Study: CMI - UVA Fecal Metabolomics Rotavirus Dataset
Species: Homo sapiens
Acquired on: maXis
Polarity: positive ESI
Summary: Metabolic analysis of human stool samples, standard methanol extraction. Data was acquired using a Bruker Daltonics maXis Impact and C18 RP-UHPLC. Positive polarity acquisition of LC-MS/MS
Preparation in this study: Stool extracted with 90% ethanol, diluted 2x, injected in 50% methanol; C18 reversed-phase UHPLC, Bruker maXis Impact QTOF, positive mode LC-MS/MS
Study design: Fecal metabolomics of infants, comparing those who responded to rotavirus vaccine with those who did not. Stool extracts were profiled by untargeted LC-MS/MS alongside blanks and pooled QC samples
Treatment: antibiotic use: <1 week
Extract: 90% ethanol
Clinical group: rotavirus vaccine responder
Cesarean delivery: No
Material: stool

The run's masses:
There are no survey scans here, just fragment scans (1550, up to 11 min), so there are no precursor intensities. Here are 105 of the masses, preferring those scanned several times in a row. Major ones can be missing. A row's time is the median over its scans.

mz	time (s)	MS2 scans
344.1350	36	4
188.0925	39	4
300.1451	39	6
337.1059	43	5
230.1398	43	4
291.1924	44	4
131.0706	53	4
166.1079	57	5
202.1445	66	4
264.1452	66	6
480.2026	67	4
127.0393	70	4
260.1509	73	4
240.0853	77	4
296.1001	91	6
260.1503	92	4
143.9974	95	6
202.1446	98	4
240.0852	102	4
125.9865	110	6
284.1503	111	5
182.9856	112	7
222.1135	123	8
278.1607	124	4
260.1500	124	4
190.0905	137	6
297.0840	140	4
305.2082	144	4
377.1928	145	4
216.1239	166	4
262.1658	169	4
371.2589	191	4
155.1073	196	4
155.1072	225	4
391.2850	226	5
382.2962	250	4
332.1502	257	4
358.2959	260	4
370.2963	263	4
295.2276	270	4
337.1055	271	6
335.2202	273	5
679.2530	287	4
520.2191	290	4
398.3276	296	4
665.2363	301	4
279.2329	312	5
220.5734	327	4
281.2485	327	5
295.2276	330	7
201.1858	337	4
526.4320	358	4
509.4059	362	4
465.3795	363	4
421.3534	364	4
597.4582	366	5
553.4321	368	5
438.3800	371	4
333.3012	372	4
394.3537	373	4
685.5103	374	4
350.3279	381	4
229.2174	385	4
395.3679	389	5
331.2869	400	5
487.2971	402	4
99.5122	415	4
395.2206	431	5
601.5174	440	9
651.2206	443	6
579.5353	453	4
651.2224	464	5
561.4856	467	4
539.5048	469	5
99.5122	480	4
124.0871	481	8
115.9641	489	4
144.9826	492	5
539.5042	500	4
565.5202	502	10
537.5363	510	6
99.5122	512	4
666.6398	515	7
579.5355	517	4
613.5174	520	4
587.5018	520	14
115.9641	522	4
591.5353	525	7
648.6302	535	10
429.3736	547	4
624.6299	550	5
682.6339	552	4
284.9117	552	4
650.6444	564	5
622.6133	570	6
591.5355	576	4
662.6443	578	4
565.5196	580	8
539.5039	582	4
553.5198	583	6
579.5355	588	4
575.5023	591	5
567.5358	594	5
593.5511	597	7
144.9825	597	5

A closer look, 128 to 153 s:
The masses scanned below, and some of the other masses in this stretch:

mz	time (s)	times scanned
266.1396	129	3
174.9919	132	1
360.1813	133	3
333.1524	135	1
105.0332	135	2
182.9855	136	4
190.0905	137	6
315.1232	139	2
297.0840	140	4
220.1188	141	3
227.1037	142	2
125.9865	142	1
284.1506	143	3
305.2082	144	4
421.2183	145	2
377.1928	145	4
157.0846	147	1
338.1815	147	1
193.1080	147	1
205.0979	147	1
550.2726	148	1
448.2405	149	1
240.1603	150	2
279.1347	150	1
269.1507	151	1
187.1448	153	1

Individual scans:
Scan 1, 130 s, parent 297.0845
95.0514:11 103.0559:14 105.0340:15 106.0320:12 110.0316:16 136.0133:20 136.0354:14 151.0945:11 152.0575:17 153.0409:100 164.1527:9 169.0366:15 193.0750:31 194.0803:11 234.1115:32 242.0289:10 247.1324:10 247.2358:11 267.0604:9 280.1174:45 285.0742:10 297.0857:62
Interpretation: Formula: undetermined. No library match.

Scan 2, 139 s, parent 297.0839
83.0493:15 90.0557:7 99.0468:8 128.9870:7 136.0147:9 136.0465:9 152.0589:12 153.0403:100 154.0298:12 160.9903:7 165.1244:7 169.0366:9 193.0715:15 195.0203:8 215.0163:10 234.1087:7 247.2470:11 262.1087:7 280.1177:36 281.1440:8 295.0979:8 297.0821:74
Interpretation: Low-mass fragments fit 90.0557 C3H8NO2+. Formula: undetermined. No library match.

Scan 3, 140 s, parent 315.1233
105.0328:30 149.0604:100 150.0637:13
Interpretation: [M+H]+ of C18H18O5; a weak lead is Diethylene glycol dibenzoate, O=C(OCCOCCOC(=O)c1ccccc1)c1ccccc1 or something close to it. A better scan would help confirm this.
Candidates for C18H18O5 [M+H]+, with the chance of each: Diethylene glycol dibenzoate, O=C(OCCOCCOC(=O)c1ccccc1)c1ccccc1: 0.46; something else: 0.54

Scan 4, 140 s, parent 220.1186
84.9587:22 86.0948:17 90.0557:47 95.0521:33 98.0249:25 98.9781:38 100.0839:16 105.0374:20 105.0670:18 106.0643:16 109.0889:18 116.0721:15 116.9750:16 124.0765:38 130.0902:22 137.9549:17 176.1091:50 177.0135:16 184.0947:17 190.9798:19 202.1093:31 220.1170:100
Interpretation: Assigned ions: 124.0765 C7H10NO+, 90.0557 C3H8NO2+. Ion formula probably C9H18NO5+. Some main peaks are unassigned, so the spectrum may be mixed.

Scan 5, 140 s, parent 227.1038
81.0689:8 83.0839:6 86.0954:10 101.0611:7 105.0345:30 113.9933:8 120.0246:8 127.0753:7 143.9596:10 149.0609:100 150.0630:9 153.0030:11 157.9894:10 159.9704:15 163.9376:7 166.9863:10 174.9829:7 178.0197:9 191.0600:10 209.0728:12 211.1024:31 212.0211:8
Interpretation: The ion is C10H15N2O4+. A better scan would help confirm this.

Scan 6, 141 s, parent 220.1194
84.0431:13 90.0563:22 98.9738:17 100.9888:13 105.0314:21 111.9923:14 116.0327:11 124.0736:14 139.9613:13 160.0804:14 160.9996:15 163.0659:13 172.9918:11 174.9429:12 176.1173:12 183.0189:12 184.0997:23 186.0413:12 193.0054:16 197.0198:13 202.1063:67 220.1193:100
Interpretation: The ion is C9H18NO5+. A better scan would help confirm this. Some main peaks are unassigned, so the spectrum may be mixed.

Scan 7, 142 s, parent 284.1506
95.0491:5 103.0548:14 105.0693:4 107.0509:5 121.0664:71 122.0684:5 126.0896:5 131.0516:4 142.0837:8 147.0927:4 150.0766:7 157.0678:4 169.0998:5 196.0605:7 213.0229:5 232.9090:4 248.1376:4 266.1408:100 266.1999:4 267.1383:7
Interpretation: Losses from the precursor: H2O to 266.1408. Ion formula probably C14H22NO5+. A better scan would help confirm this.

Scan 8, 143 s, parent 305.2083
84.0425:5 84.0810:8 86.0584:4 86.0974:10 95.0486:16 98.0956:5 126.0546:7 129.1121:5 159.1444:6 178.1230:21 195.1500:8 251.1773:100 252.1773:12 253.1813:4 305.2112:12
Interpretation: Losses from the precursor: 3 H2O to 251.1773. Low-mass fragments fit 86.0974 C5H12N+, 84.0810 C5H10N+. Formula: undetermined. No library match.

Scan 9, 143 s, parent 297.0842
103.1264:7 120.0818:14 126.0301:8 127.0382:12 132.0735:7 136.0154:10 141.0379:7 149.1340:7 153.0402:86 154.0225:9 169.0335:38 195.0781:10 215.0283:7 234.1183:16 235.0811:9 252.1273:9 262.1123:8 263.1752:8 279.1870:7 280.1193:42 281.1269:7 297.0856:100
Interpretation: Low-mass fragments fit 120.0818 C8H10N+. Commonly read as 120.0818 (phenylalanine immonium), though other structures fit. Formula: undetermined. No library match.

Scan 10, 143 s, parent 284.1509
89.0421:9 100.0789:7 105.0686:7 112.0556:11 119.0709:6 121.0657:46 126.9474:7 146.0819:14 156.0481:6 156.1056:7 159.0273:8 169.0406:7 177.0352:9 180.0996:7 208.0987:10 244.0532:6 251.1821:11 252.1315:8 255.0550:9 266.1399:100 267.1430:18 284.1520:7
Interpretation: Losses from the precursor: H2O to 266.1399. Ion C14H22NO5+, likely [M+H]+ of C14H21NO5; structure open. A better scan would help confirm this.
Candidates for C14H21NO5 [M+H]+, with the chance of each: 3,4,5,6-tetrahydroxy-2-(2-phenylethylamino)hexanal, O=CC(NCCc1ccccc1)C(O)C(O)C(O)CO: 0.10; OCC1OC(O)(CNCCc2ccccc2)C(O)C1O (in silico): 0.04; OC1COC(O)(CNCCc2ccccc2)C(O)C1O (in silico): 0.04; something else: 0.82

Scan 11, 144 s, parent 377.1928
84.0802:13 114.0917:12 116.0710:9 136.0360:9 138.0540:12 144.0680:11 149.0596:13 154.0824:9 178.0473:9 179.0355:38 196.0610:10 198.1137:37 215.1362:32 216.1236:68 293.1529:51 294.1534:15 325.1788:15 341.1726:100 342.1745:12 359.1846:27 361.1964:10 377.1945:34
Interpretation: Losses from the precursor: 2 H2O to 341.1726. Peaks explained: 341.1726 C16H25N2O6+, 216.1236 C10H18NO4+, 198.1137 C10H16NO3+. Ion C16H29N2O8+, likely [M+H]+ of C16H28N2O8; structure open.

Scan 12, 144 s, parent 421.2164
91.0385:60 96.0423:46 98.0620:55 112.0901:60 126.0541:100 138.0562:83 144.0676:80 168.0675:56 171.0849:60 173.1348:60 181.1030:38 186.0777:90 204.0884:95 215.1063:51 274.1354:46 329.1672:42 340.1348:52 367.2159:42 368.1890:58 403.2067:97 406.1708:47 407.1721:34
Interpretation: Losses from the precursor: H2O to 403.2067. Low-mass fragments fit 91.0385 C3H7O3+. Formula: undetermined. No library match.

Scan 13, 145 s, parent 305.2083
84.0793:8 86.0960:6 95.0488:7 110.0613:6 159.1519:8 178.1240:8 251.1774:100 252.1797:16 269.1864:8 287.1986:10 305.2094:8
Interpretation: Losses from the precursor: H2O to 287.1986, 3 H2O to 251.1774. Low-mass fragments fit 86.0960 C5H12N+. Formula: undetermined. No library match.

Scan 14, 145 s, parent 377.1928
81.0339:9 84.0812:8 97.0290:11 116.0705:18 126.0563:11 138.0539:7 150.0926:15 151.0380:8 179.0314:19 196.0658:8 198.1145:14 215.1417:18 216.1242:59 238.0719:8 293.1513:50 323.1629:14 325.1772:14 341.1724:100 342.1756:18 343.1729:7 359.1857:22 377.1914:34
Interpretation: Losses from the precursor: 2 H2O to 341.1724. Ion C16H29N2O8+, likely [M+H]+ of C16H28N2O8; structure open. A better scan would help confirm this.

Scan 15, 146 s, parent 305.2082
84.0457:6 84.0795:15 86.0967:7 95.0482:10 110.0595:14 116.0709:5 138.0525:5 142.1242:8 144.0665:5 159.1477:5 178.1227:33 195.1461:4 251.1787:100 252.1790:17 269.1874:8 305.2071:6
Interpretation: Low-mass fragments fit 144.0665 C6H10NO3+, 116.0709 C5H10NO2+, 86.0967 C5H12N+. Formula: undetermined. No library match.

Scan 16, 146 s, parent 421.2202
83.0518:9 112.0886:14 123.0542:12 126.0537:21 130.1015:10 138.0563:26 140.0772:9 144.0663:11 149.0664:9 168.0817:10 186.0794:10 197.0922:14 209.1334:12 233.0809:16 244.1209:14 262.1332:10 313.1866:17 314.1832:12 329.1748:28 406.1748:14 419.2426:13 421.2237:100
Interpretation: Low-mass fragments fit 144.0663 C6H10NO3+. Formula: undetermined. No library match.

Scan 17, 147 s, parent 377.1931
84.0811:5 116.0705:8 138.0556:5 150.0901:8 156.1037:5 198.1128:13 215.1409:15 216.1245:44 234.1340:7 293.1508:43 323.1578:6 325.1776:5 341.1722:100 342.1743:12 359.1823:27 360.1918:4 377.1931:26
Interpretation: Losses from the precursor: H2O to 359.1823, 2 H2O to 341.1722, C6H10O5 to 215.1409. Assigned ions: 359.1823 C16H27N2O7+, 341.1722 C16H25N2O6+, 293.1508 C15H21N2O4+, 216.1245 C10H18NO4+. Ion C16H29N2O8+, likely [M+H]+ of C16H28N2O8; structure open. Class: Carboxylic acids and derivatives.
Candidates for C16H28N2O8 [M+H]+, with the chance of each: CC(C)C(NCC(=O)C(O)C(O)C(O)CO)C(=O)N1CCCC1C(=O)O (in silico): 0.09; CC(C)C(NCC1(O)OC(CO)C(O)C1O)C(=O)N1CCCC1C(=O)O (in silico): 0.05; something else: 0.86

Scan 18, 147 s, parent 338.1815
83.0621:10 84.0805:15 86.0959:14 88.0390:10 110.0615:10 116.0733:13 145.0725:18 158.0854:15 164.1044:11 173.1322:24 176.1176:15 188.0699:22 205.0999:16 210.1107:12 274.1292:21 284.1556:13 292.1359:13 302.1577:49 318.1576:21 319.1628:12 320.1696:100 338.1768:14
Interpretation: Losses from the precursor: H2O to 320.1696. Low-mass fragments fit 88.0390 C3H6NO2+, 86.0959 C5H12N+, 84.0805 C5H10N+. Formula: undetermined. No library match.

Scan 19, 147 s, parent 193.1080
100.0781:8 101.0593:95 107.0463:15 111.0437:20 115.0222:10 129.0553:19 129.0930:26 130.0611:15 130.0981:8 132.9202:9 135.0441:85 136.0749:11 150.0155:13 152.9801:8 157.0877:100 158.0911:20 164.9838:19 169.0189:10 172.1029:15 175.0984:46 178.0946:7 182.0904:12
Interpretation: Losses from the precursor: H2O to 175.0984, 2 H2O to 157.0877. Formula: undetermined. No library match.

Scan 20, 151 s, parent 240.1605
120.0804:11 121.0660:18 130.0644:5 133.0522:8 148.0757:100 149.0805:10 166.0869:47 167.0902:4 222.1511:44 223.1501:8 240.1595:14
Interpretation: The ion is C13H22NO3+. A better scan would help confirm this.

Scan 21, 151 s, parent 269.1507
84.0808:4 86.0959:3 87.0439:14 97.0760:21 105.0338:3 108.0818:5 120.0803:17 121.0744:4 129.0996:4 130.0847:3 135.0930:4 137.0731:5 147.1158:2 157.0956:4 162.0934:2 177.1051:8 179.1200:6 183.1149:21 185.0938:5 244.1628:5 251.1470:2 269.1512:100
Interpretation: Low-mass fragments fit 120.0803 C8H10N+, 108.0818 C7H10N+, 97.0760 C5H9N2+, 87.0439 C4H7O2+, 84.0808 C5H10N+. Commonly read as 120.0803 (phenylalanine immonium), 84.0808 (lysine or pipecolate immonium), though other structures fit. Formula: undetermined. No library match.

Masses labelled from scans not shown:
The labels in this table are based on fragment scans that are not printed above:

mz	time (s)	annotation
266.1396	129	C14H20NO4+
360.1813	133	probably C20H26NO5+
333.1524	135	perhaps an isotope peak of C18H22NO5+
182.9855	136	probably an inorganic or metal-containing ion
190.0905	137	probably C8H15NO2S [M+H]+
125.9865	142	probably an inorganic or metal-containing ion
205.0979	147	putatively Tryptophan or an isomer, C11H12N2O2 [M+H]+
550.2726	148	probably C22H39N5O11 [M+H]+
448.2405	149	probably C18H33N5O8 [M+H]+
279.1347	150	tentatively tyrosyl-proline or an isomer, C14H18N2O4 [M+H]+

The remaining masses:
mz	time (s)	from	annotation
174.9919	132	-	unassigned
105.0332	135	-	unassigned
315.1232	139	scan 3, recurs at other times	tentatively Diethylene glycol dibenzoate or an isomer, C18H18O5 [M+H]+, usually a lab contaminant (perhaps background, or a peak's tail)
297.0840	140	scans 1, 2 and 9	unassigned
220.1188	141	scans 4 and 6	tentatively C9H18NO5+ (the spectrum may be mixed)
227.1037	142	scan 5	probably C10H15N2O4+
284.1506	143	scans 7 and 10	probably C14H21NO5 [M+H]+
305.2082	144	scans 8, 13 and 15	unassigned
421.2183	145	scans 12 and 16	unassigned
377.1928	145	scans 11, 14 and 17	probably C16H28N2O8 [M+H]+
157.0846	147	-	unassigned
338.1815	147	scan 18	unassigned
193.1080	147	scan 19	unassigned
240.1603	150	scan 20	probably C13H22NO3+
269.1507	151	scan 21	unassigned
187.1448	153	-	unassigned